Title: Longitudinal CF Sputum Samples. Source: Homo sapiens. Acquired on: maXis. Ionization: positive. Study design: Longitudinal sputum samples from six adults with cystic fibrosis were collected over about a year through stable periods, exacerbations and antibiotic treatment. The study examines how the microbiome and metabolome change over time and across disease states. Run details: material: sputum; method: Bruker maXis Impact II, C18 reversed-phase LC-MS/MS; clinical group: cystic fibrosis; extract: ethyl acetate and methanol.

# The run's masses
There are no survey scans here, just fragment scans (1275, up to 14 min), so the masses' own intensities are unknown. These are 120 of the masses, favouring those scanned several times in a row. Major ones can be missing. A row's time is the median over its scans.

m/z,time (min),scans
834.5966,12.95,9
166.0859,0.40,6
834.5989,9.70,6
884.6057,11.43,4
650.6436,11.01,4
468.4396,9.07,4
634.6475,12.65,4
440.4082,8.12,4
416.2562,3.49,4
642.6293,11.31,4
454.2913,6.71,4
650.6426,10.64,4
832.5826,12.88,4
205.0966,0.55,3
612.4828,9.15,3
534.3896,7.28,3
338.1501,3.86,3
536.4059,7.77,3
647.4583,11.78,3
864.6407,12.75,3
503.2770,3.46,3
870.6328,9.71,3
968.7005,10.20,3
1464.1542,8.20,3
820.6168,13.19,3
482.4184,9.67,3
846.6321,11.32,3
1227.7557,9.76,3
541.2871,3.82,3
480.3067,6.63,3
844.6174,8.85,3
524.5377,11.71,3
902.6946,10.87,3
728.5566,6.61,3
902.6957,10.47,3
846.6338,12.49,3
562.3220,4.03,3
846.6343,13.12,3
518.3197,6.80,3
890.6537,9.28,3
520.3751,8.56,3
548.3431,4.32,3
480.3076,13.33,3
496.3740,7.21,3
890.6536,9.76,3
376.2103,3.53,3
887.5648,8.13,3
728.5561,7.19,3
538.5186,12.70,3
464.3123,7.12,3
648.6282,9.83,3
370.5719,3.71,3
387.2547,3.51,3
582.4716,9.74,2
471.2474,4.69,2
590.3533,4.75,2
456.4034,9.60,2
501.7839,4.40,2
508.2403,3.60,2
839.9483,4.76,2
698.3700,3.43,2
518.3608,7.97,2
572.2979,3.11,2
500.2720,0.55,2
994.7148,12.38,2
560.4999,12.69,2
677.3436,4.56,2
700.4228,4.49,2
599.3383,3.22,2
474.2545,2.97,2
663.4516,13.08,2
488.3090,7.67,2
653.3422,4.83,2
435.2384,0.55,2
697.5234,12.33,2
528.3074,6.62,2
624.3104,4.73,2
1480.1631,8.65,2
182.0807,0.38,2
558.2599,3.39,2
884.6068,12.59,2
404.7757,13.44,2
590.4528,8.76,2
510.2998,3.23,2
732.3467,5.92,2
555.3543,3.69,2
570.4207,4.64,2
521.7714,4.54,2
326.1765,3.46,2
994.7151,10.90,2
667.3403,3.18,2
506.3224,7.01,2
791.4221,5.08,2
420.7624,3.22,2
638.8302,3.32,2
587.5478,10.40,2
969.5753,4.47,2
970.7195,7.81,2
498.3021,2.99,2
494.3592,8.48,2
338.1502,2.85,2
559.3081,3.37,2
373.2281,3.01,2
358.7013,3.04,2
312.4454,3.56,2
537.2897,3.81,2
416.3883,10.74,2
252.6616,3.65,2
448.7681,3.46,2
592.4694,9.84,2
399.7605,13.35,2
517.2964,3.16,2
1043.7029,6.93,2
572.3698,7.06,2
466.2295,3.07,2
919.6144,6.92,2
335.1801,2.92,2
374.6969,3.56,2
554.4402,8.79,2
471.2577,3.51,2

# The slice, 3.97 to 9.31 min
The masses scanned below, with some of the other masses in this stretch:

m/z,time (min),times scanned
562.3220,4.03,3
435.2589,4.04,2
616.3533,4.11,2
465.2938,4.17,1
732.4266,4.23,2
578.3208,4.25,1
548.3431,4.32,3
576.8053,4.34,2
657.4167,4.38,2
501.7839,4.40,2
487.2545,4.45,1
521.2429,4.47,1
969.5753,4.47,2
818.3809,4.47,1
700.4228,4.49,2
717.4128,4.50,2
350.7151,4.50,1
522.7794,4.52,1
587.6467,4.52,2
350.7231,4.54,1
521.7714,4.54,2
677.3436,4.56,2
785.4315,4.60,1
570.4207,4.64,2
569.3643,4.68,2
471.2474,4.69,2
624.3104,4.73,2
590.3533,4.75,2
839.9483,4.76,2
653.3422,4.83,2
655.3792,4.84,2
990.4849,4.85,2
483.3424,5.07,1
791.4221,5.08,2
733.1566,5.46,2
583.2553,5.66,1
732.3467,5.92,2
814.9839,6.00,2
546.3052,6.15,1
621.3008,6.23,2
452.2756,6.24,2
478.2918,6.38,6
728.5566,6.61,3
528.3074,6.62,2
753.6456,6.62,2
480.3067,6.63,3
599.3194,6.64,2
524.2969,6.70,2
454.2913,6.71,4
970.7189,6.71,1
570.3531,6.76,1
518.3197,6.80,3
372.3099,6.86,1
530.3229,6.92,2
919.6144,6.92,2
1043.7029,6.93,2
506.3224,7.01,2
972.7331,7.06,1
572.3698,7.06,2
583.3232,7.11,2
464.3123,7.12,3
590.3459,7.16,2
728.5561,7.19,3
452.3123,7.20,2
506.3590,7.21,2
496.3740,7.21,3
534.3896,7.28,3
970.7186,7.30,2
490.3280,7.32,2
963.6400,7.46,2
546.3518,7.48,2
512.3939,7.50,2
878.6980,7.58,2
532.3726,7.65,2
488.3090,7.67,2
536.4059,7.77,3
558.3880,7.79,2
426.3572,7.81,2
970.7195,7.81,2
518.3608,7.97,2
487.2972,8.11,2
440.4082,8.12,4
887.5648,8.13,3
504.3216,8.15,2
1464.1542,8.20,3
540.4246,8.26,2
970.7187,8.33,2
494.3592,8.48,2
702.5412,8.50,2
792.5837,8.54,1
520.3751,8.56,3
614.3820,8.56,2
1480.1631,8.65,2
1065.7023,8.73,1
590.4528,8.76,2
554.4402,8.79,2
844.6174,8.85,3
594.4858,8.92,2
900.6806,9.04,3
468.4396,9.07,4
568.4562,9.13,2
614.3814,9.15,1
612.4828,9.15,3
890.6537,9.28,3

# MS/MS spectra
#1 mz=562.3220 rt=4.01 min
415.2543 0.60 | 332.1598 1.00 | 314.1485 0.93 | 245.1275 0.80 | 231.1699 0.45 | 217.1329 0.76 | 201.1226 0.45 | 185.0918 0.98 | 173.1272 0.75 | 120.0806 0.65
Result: Likely formula C28H43N5O7 ([M+H]+, ion C28H44N5O7+). Class: Polypeptides.
Candidates for C28H43N5O7 [M+H]+, with the chance of each: CCC(C)C(NC(=O)C(CO)NC(=O)C1CCCN1C(=O)C(N)Cc1ccccc1)C(=O)NC(C(=O)O)C(C)C (in silico): 0.07 | CC(C)CC(NC(=O)C(CO)NC(=O)C1CCCN1C(=O)C(N)Cc1ccccc1)C(=O)NC(C(=O)O)C(C)C (in silico): 0.05 | none of these: 0.88
Assigned peaks: 415.2543 C19H35N4O6+ | 332.1598 C17H22N3O4+ | 314.1485 C17H20N3O3+ | 245.1275 C14H17N2O2+ | 231.1699 C11H23N2O3+ | 217.1329 C13H17N2O+ | 201.1226 C9H17N2O3+ | 185.0918 C8H13N2O3+ | 173.1272 C8H17N2O2+ | 120.0806 C8H10N+

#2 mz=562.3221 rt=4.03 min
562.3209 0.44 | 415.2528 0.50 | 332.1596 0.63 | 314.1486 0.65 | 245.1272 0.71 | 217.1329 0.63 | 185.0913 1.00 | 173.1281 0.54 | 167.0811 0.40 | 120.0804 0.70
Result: Likely formula C28H43N5O7 ([M+H]+, ion C28H44N5O7+).
Candidates for C28H43N5O7 [M+H]+, with the chance of each: CCC(C)C(NC(=O)C(CO)NC(=O)C1CCCN1C(=O)C(N)Cc1ccccc1)C(=O)NC(C(=O)O)C(C)C (in silico): 0.07 | CC(C)CC(NC(=O)C(CO)NC(=O)C1CCCN1C(=O)C(N)Cc1ccccc1)C(=O)NC(C(=O)O)C(C)C (in silico): 0.05 | none of these: 0.88
Assigned peaks: 562.3209 C28H44N5O7+ (precursor) | 415.2528 C19H35N4O6+ | 332.1596 C17H22N3O4+ | 314.1486 C17H20N3O3+ | 245.1272 C14H17N2O2+ | 217.1329 C13H17N2O+ | 185.0913 C8H13N2O3+ | 173.1281 C8H17N2O2+ | 167.0811 C8H11N2O2+ | 120.0804 C8H10N+

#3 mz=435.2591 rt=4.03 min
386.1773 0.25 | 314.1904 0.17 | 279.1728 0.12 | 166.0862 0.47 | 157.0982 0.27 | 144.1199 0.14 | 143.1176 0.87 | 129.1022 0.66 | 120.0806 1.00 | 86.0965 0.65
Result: Likely formula C22H34N4O5 ([M+H]+, ion C22H35N4O5+).
Assigned peaks: 279.1728 C20H23O+ | 166.0862 C9H12NO2+ | 143.1176 C7H15N2O+ | 129.1022 C6H13N2O+ | 120.0806 C8H10N+ | 86.0965 C5H12N+

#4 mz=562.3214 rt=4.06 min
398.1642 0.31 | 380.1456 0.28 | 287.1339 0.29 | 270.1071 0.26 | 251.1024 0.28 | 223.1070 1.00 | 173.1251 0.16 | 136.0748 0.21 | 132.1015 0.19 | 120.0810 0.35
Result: Likely formula C28H43N5O7 ([M+H]+, ion C28H44N5O7+). A better scan would help confirm this.
Candidates for C28H43N5O7 [M+H]+, with the chance of each: CCC(C)C(NC(=O)C(CO)NC(=O)C1CCCN1C(=O)C(N)Cc1ccccc1)C(=O)NC(C(=O)O)C(C)C (in silico): 0.06 | CC(C)CC(NC(=O)C(CO)NC(=O)C1CCCN1C(=O)C(N)Cc1ccccc1)C(=O)NC(C(=O)O)C(C)C (in silico): 0.05 | none of these: 0.89
Assigned peaks: 380.1456 C17H22N3O7+ | 287.1339 C11H19N4O5+ | 270.1071 C11H16N3O5+ | 251.1024 C12H15N2O4+ | 223.1070 C11H15N2O3+ | 136.0748 C8H10NO+ | 132.1015 C6H14NO2+ | 120.0810 C8H10N+

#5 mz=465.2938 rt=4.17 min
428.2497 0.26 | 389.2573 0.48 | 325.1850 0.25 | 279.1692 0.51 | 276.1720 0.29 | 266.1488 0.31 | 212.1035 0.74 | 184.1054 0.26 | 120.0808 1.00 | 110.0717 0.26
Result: Fragments with one fitting formula: 120.0808 C8H10N+. Commonly read as 120.0808 (phenylalanine immonium), though other structures fit.

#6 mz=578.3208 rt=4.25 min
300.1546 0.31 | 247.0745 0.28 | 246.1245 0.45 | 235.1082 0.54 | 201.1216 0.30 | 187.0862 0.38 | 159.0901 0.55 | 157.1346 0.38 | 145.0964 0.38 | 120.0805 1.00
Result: Fragments with one fitting formula: 145.0964 C6H13N2O2+, 120.0805 C8H10N+. Commonly read as 120.0805 (phenylalanine immonium), though other structures fit.

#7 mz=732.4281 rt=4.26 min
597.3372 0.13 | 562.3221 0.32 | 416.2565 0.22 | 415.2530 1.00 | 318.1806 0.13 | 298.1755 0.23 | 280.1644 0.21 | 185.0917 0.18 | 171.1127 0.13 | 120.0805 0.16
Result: Likely formula C36H57N7O9 ([M+H]+, ion C36H58N7O9+).
Assigned peaks: 597.3372 C31H45N6O6+ | 562.3221 C28H44N5O7+ | 415.2530 C19H35N4O6+ | 318.1806 C17H24N3O3+ | 280.1644 C14H22N3O3+ | 185.0917 C8H13N2O3+ | 171.1127 C8H15N2O2+ | 120.0805 C8H10N+

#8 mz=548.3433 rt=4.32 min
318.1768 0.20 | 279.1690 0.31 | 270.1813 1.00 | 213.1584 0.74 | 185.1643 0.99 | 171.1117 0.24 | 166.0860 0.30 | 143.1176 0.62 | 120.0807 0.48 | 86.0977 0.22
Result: Likely formula C28H45N5O6 ([M+H]+, ion C28H46N5O6+). Class: Polypeptides.
Assigned peaks: 318.1768 C12H24N5O5+ | 279.1690 C15H23N2O3+ | 270.1813 C13H24N3O3+ | 213.1584 C11H21N2O2+ | 185.1643 C10H21N2O+ | 171.1117 C8H15N2O2+ | 166.0860 C9H12NO2+ | 143.1176 C7H15N2O+ | 120.0807 C8H10N+

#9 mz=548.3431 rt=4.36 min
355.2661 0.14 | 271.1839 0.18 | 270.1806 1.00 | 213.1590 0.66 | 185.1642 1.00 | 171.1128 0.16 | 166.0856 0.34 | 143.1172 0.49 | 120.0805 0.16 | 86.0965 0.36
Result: Likely formula C28H45N5O6 ([M+H]+, ion C28H46N5O6+).
Assigned peaks: 270.1806 C13H24N3O3+ | 213.1590 C11H21N2O2+ | 185.1642 C10H21N2O+ | 171.1128 C8H15N2O2+ | 166.0856 C9H12NO2+ | 143.1172 C7H15N2O+ | 120.0805 C8H10N+ | 86.0965 C5H12N+

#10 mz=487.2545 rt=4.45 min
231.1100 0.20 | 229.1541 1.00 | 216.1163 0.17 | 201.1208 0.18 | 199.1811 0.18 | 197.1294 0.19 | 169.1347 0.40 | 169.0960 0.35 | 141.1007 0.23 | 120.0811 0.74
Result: Ion formula probably C25H35N4O6+.
Assigned peaks: 229.1541 C11H21N2O3+ | 169.0960 C8H13N2O2+ | 120.0811 C8H10N+

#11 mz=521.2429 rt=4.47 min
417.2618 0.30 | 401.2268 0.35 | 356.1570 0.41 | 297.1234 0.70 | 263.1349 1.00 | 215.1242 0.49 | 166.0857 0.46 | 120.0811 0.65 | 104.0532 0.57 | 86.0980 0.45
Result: Fragments with one fitting formula: 120.0811 C8H10N+. Commonly read as 120.0811 (phenylalanine immonium), though other structures fit.

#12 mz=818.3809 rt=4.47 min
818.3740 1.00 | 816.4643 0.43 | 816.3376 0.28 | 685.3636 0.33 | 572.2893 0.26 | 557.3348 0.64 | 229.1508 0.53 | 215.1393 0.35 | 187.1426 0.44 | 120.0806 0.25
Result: Fragments with one fitting formula: 120.0806 C8H10N+. Commonly read as 120.0806 (phenylalanine immonium), though other structures fit.

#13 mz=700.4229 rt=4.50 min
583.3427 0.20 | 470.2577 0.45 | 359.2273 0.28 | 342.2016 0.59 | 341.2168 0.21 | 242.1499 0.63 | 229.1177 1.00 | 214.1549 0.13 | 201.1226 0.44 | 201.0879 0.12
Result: Composition C32H58N7O10+; not identified further.
Assigned peaks: 583.3427 C27H47N6O8+ | 359.2273 C16H31N4O5+ | 242.1499 C11H20N3O3+ | 229.1177 C10H17N2O4+ | 214.1549 C10H20N3O2+ | 201.1226 C9H17N2O3+ | 201.0879 C9H9N6+

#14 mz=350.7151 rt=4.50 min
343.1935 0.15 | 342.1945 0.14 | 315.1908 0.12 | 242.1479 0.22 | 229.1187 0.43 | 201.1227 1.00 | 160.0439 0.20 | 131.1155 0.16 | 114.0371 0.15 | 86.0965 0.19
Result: Fragments with one fitting formula: 86.0965 C5H12N+. Commonly read as 86.0965 (leucine or isoleucine immonium), though other structures fit.

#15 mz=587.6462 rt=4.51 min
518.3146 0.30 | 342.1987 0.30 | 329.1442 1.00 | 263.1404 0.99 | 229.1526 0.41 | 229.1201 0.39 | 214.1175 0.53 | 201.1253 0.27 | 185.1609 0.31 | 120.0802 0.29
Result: Fragments with one fitting formula: 120.0802 C8H10N+. Commonly read as 120.0802 (phenylalanine immonium), though other structures fit.

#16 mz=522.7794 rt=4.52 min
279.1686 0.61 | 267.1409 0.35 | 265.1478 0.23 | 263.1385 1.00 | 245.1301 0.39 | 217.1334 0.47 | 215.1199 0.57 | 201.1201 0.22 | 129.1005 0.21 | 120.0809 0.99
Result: Fragments with one fitting formula: 120.0809 C8H10N+. Commonly read as 120.0809 (phenylalanine immonium), though other structures fit.

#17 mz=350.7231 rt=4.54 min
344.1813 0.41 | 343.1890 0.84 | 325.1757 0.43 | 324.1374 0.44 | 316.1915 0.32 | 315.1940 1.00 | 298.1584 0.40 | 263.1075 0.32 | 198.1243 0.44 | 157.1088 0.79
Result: No annotation.

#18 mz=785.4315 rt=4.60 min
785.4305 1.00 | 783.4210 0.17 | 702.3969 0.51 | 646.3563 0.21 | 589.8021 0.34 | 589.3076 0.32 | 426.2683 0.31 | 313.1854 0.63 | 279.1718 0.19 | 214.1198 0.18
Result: No annotation.

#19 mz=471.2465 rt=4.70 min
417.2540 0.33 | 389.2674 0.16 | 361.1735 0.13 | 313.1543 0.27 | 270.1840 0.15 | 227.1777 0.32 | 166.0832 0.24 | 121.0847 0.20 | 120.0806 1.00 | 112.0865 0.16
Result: Ion formula probably C24H36N2NaO6+. A better scan would help confirm this.
Assigned peaks: 270.1840 C18H24NO+ | 166.0832 C7H13NNaO2+ | 120.0806 C8H10N+

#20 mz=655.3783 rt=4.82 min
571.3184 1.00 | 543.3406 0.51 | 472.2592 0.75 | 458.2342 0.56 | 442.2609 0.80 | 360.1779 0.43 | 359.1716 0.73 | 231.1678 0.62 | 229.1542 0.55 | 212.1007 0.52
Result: Unassigned.

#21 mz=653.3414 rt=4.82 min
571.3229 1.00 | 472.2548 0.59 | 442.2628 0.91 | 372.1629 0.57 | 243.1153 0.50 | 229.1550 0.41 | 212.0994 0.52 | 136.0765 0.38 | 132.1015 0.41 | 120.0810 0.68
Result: Fragments with one fitting formula: 132.1015 C6H14NO2+, 120.0810 C8H10N+. Commonly read as 120.0810 (phenylalanine immonium), though other structures fit.

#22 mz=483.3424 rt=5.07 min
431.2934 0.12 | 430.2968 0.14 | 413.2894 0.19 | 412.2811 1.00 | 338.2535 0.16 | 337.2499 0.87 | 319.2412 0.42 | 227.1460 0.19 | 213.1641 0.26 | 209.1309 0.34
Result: Tentatively glycocholic acid, CC(CCC(=O)NCC(=O)O)C1CCC2C3C(O)CC4CC(O)CCC4(C)C3CC(O)C12C (C26H43NO6, [M+NH4]+).

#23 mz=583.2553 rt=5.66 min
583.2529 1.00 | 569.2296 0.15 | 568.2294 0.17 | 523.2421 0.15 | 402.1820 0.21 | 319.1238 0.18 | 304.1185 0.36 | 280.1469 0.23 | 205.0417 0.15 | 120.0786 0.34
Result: Unassigned.

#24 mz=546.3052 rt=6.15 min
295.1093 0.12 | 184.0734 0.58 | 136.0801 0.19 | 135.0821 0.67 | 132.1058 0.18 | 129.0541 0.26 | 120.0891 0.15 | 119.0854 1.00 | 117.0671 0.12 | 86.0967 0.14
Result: Fragments with one fitting formula: 129.0541 C6H9O3+, 119.0854 C9H11+, 86.0967 C5H12N+.

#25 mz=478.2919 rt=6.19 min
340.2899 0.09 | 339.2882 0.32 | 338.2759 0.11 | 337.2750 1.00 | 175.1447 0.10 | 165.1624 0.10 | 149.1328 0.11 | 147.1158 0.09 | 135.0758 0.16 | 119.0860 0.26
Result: [M+H]+ of LPE 18:2, C23H44NO7P (rule-based lipid annotation). The chain is known only by its carbons and double bonds.
Assigned peaks: 339.2882 C21H39O3+ | 165.1624 C12H21+ | 149.1328 C11H17+ | 147.1158 C11H15+ | 119.0860 C9H11+

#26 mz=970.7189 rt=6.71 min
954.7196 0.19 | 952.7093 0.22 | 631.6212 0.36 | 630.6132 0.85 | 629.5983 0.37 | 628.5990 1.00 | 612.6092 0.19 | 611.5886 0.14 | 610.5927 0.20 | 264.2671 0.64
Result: Mass differences fit H2O to 952.7093.

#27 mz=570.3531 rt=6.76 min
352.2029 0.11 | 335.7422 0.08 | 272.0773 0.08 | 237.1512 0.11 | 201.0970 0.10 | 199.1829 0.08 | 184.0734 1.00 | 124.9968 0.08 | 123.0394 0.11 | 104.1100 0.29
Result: Likely formula C30H52NO7P ([M+H]+, ion C30H53NO7P+).
Assigned peaks: 352.2029 C19H31NO3P+ | 237.1512 C17H19N+•

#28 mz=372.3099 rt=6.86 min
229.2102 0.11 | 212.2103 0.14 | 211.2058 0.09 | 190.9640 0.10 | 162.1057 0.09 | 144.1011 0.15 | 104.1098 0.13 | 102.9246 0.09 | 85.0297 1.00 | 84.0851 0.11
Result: Composition C21H42NO4+; not identified further.

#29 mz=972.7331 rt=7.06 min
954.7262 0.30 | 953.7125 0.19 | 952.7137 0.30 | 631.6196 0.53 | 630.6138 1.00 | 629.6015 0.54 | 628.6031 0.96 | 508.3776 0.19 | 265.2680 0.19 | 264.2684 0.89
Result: Composition C54H102NO13+; not identified further.

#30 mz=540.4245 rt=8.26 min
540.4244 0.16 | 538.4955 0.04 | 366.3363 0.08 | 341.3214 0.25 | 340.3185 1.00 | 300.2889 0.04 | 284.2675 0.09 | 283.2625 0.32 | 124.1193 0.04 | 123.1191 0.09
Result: Composition C31H58NO6+; not identified further.

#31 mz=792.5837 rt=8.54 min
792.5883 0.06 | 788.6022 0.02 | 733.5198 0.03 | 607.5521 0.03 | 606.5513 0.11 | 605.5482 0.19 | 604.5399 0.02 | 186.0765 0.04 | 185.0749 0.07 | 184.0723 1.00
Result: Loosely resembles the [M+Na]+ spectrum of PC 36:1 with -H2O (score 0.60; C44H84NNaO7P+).

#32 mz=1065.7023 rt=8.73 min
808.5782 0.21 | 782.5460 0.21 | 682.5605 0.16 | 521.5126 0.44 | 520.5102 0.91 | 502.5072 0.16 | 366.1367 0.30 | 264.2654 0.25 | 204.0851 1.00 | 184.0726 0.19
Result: Likely formula C54H100N2O18 ([M+H]+, ion C54H101N2O18+).

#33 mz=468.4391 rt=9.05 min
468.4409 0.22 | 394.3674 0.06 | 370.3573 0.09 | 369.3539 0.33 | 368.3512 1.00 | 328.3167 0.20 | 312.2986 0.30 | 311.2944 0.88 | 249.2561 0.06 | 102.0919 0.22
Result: Tentatively CCCCCCCCCCCCCCCCCC(=O)OCCN1C(C)(C)CC(O)CC1(C)C or a related isomer (C29H57NO3, [M+H]+). A better scan would help confirm this.
Assigned peaks: 468.4409 C29H58NO3+ (precursor) | 394.3674 C25H48NO2+ (C4H10O lost) | 368.3512 C23H46NO2+ | 311.2944 C20H39O2+ | 249.2561 C18H33+ | 102.0919 C5H12NO+

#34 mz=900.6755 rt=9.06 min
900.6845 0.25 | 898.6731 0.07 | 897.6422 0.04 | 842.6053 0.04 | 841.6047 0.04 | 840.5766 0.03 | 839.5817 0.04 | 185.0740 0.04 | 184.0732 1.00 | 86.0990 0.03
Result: Ion formula probably C52H96NNaO7P+. Another ion of the same compound would help confirm this.
Assigned peaks: 900.6845 C52H96NNaO7P+ (precursor) | 841.6047 C49H87NaO7P+ (C3H9N lost)

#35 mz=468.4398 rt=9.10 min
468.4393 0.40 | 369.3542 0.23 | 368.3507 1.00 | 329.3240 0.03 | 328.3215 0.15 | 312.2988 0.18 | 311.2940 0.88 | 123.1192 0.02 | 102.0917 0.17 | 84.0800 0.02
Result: Tentatively CCCCCCCCCCCCCCCCCC(=O)OCCN1C(C)(C)CC(O)CC1(C)C or a related isomer (C29H57NO3, [M+H]+).
Assigned peaks: 468.4393 C29H58NO3+ (precursor) | 368.3507 C23H46NO2+ | 328.3215 C20H42NO2+ | 311.2940 C20H39O2+ | 102.0917 C5H12NO+

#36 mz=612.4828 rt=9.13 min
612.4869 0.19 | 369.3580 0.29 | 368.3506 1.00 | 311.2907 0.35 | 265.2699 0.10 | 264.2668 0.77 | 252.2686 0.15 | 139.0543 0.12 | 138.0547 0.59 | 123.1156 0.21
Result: Tentatively the lipid HexCer 29:1;O2 (C35H67NO8, [M+H-H2O]+).
Assigned peaks: 612.4869 C35H66NO7+ (precursor) | 368.3506 C23H46NO2+ | 264.2668 C18H34N+ | 252.2686 C17H34N+ | 139.0543 C11H7+ | 138.0547 C7H8NO2+ | 123.1156 C9H15+

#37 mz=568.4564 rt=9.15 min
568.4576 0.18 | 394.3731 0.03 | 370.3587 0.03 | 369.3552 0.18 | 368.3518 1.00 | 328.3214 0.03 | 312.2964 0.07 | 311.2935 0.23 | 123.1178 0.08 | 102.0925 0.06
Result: Likely formula C33H61NO6 ([M+H]+, ion C33H62NO6+). A better scan would help confirm this.
Candidates for C33H61NO6 [M+H]+, with the chance of each: CCCCCCCCCCCCCCCCCC(=O)OCCN1C(C)(C)CC(OC(=O)CCC(=O)O)CC1(C)C (in silico): 0.18 | none of these: 0.82
Assigned peaks: 568.4576 C33H62NO6+ (precursor) | 368.3518 C23H46NO2+ | 311.2935 C20H39O2+

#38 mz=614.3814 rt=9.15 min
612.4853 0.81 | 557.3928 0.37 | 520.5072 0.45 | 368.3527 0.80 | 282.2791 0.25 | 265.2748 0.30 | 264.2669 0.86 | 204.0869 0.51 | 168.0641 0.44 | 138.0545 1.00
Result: Fragments with one fitting formula: 138.0545 C7H8NO2+.

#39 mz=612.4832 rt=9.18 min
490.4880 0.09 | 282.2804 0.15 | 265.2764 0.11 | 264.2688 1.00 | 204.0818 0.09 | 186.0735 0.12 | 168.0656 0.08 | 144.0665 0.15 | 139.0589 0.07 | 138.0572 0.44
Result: Ion formula probably C35H66NO7+. A better scan would help confirm this.
Assigned peaks: 264.2688 C18H34N+ | 168.0656 C8H10NO3+

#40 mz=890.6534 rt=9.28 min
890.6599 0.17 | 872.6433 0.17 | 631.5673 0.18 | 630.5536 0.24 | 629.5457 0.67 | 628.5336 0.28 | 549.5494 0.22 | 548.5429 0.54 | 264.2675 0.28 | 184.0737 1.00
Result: Mass differences fit H2O to 872.6433.

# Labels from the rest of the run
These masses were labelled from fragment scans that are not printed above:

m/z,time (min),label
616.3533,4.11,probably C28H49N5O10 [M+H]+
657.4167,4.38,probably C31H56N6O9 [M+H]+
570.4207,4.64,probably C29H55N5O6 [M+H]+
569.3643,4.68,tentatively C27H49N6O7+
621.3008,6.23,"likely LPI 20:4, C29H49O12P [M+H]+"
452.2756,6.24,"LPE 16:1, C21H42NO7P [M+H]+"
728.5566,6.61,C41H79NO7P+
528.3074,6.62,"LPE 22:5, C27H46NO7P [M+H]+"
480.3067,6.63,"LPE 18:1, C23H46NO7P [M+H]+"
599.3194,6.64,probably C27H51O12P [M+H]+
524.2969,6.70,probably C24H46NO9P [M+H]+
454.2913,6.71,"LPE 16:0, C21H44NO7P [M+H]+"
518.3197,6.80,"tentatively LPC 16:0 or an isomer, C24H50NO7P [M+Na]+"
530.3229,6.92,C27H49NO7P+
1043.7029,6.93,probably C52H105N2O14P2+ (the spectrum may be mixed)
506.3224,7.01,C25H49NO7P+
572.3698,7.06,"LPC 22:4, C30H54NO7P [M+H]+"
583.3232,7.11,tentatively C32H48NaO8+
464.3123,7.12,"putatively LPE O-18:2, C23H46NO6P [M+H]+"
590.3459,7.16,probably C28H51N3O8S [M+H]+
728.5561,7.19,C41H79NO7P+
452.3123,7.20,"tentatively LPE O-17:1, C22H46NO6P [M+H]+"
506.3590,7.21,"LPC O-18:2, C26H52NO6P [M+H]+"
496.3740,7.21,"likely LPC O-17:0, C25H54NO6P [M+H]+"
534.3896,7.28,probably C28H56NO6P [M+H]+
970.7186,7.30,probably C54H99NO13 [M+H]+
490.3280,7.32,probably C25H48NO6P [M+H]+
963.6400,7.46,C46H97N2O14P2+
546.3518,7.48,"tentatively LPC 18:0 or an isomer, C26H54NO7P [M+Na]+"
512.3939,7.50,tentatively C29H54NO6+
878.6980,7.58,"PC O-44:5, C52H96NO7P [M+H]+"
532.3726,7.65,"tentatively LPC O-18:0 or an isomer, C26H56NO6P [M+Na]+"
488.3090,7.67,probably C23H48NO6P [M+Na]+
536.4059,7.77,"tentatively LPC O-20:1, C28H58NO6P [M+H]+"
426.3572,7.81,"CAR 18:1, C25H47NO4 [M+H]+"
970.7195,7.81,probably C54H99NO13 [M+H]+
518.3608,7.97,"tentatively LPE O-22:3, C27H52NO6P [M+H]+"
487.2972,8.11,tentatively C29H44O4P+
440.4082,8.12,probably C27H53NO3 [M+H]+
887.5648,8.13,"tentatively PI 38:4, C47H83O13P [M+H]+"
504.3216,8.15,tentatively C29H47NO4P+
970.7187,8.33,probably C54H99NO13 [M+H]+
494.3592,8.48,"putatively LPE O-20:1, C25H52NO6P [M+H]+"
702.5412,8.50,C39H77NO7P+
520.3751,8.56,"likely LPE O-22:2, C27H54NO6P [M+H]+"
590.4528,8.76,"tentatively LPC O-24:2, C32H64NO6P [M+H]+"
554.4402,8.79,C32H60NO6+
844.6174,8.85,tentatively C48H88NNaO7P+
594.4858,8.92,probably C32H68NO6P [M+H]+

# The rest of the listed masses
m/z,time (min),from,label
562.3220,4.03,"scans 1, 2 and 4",probably C28H43N5O7 [M+H]+
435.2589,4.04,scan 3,probably C22H34N4O5 [M+H]+
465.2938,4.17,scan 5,no label
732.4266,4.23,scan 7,probably C36H57N7O9 [M+H]+
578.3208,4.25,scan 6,no label
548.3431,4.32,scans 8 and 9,probably C28H45N5O6 [M+H]+
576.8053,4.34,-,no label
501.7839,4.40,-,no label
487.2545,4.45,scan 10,tentatively C25H35N4O6+
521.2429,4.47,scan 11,no label
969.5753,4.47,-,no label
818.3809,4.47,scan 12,no label
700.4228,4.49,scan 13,C32H58N7O10+
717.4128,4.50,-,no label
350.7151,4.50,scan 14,no label
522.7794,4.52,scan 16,no label
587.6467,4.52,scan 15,no label
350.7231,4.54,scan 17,no label
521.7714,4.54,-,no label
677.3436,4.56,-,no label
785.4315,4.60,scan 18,no label
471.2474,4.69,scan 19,tentatively C24H36N2NaO6+
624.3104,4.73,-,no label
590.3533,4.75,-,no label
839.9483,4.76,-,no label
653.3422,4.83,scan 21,no label
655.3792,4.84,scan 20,no label
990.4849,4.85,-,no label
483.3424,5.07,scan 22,"tentatively glycocholic acid, C26H43NO6 [M+NH4]+"
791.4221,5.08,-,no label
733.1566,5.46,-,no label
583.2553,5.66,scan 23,no label
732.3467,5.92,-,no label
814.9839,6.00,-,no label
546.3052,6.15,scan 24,no label
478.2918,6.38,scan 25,"LPE 18:2, C23H44NO7P [M+H]+"
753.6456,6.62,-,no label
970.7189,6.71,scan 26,no label
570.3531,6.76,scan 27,probably C30H52NO7P [M+H]+
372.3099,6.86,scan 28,probably C21H42NO4+
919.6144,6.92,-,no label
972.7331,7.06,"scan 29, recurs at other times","probably C54H102NO13+ (perhaps background, or a peak's tail)"
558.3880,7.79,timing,probably [M+Na]+ of the molecule that gives 536.4059 (tentatively LPC O-20:1)
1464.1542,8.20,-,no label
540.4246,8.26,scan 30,probably C31H58NO6+
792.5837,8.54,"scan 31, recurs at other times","no label (perhaps background, or a peak's tail)"
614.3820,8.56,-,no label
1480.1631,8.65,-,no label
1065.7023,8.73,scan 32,probably C54H100N2O18 [M+H]+
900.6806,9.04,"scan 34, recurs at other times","tentatively C52H96NNaO7P+ (perhaps background, or a peak's tail)"
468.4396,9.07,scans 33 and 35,"tentatively CCCCCCCCCCCCCCCCCC(=O)OCCN1C(C)(C)CC(O)CC1(C)C or an isomer, C29H57NO3 [M+H]+, usually a lab contaminant"
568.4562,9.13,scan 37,probably C33H61NO6 [M+H]+
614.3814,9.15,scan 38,no label
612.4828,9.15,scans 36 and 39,"tentatively HexCer 29:1;O2, C35H67NO8 [M+H-H2O]+"
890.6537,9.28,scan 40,no label

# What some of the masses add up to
- At 7.77 min, 2 masses probably come from one molecule, tentatively LPC O-20:1 (C28H58NO6P): 536.4059 [M+H]+ and 558.3880 [M+Na]+.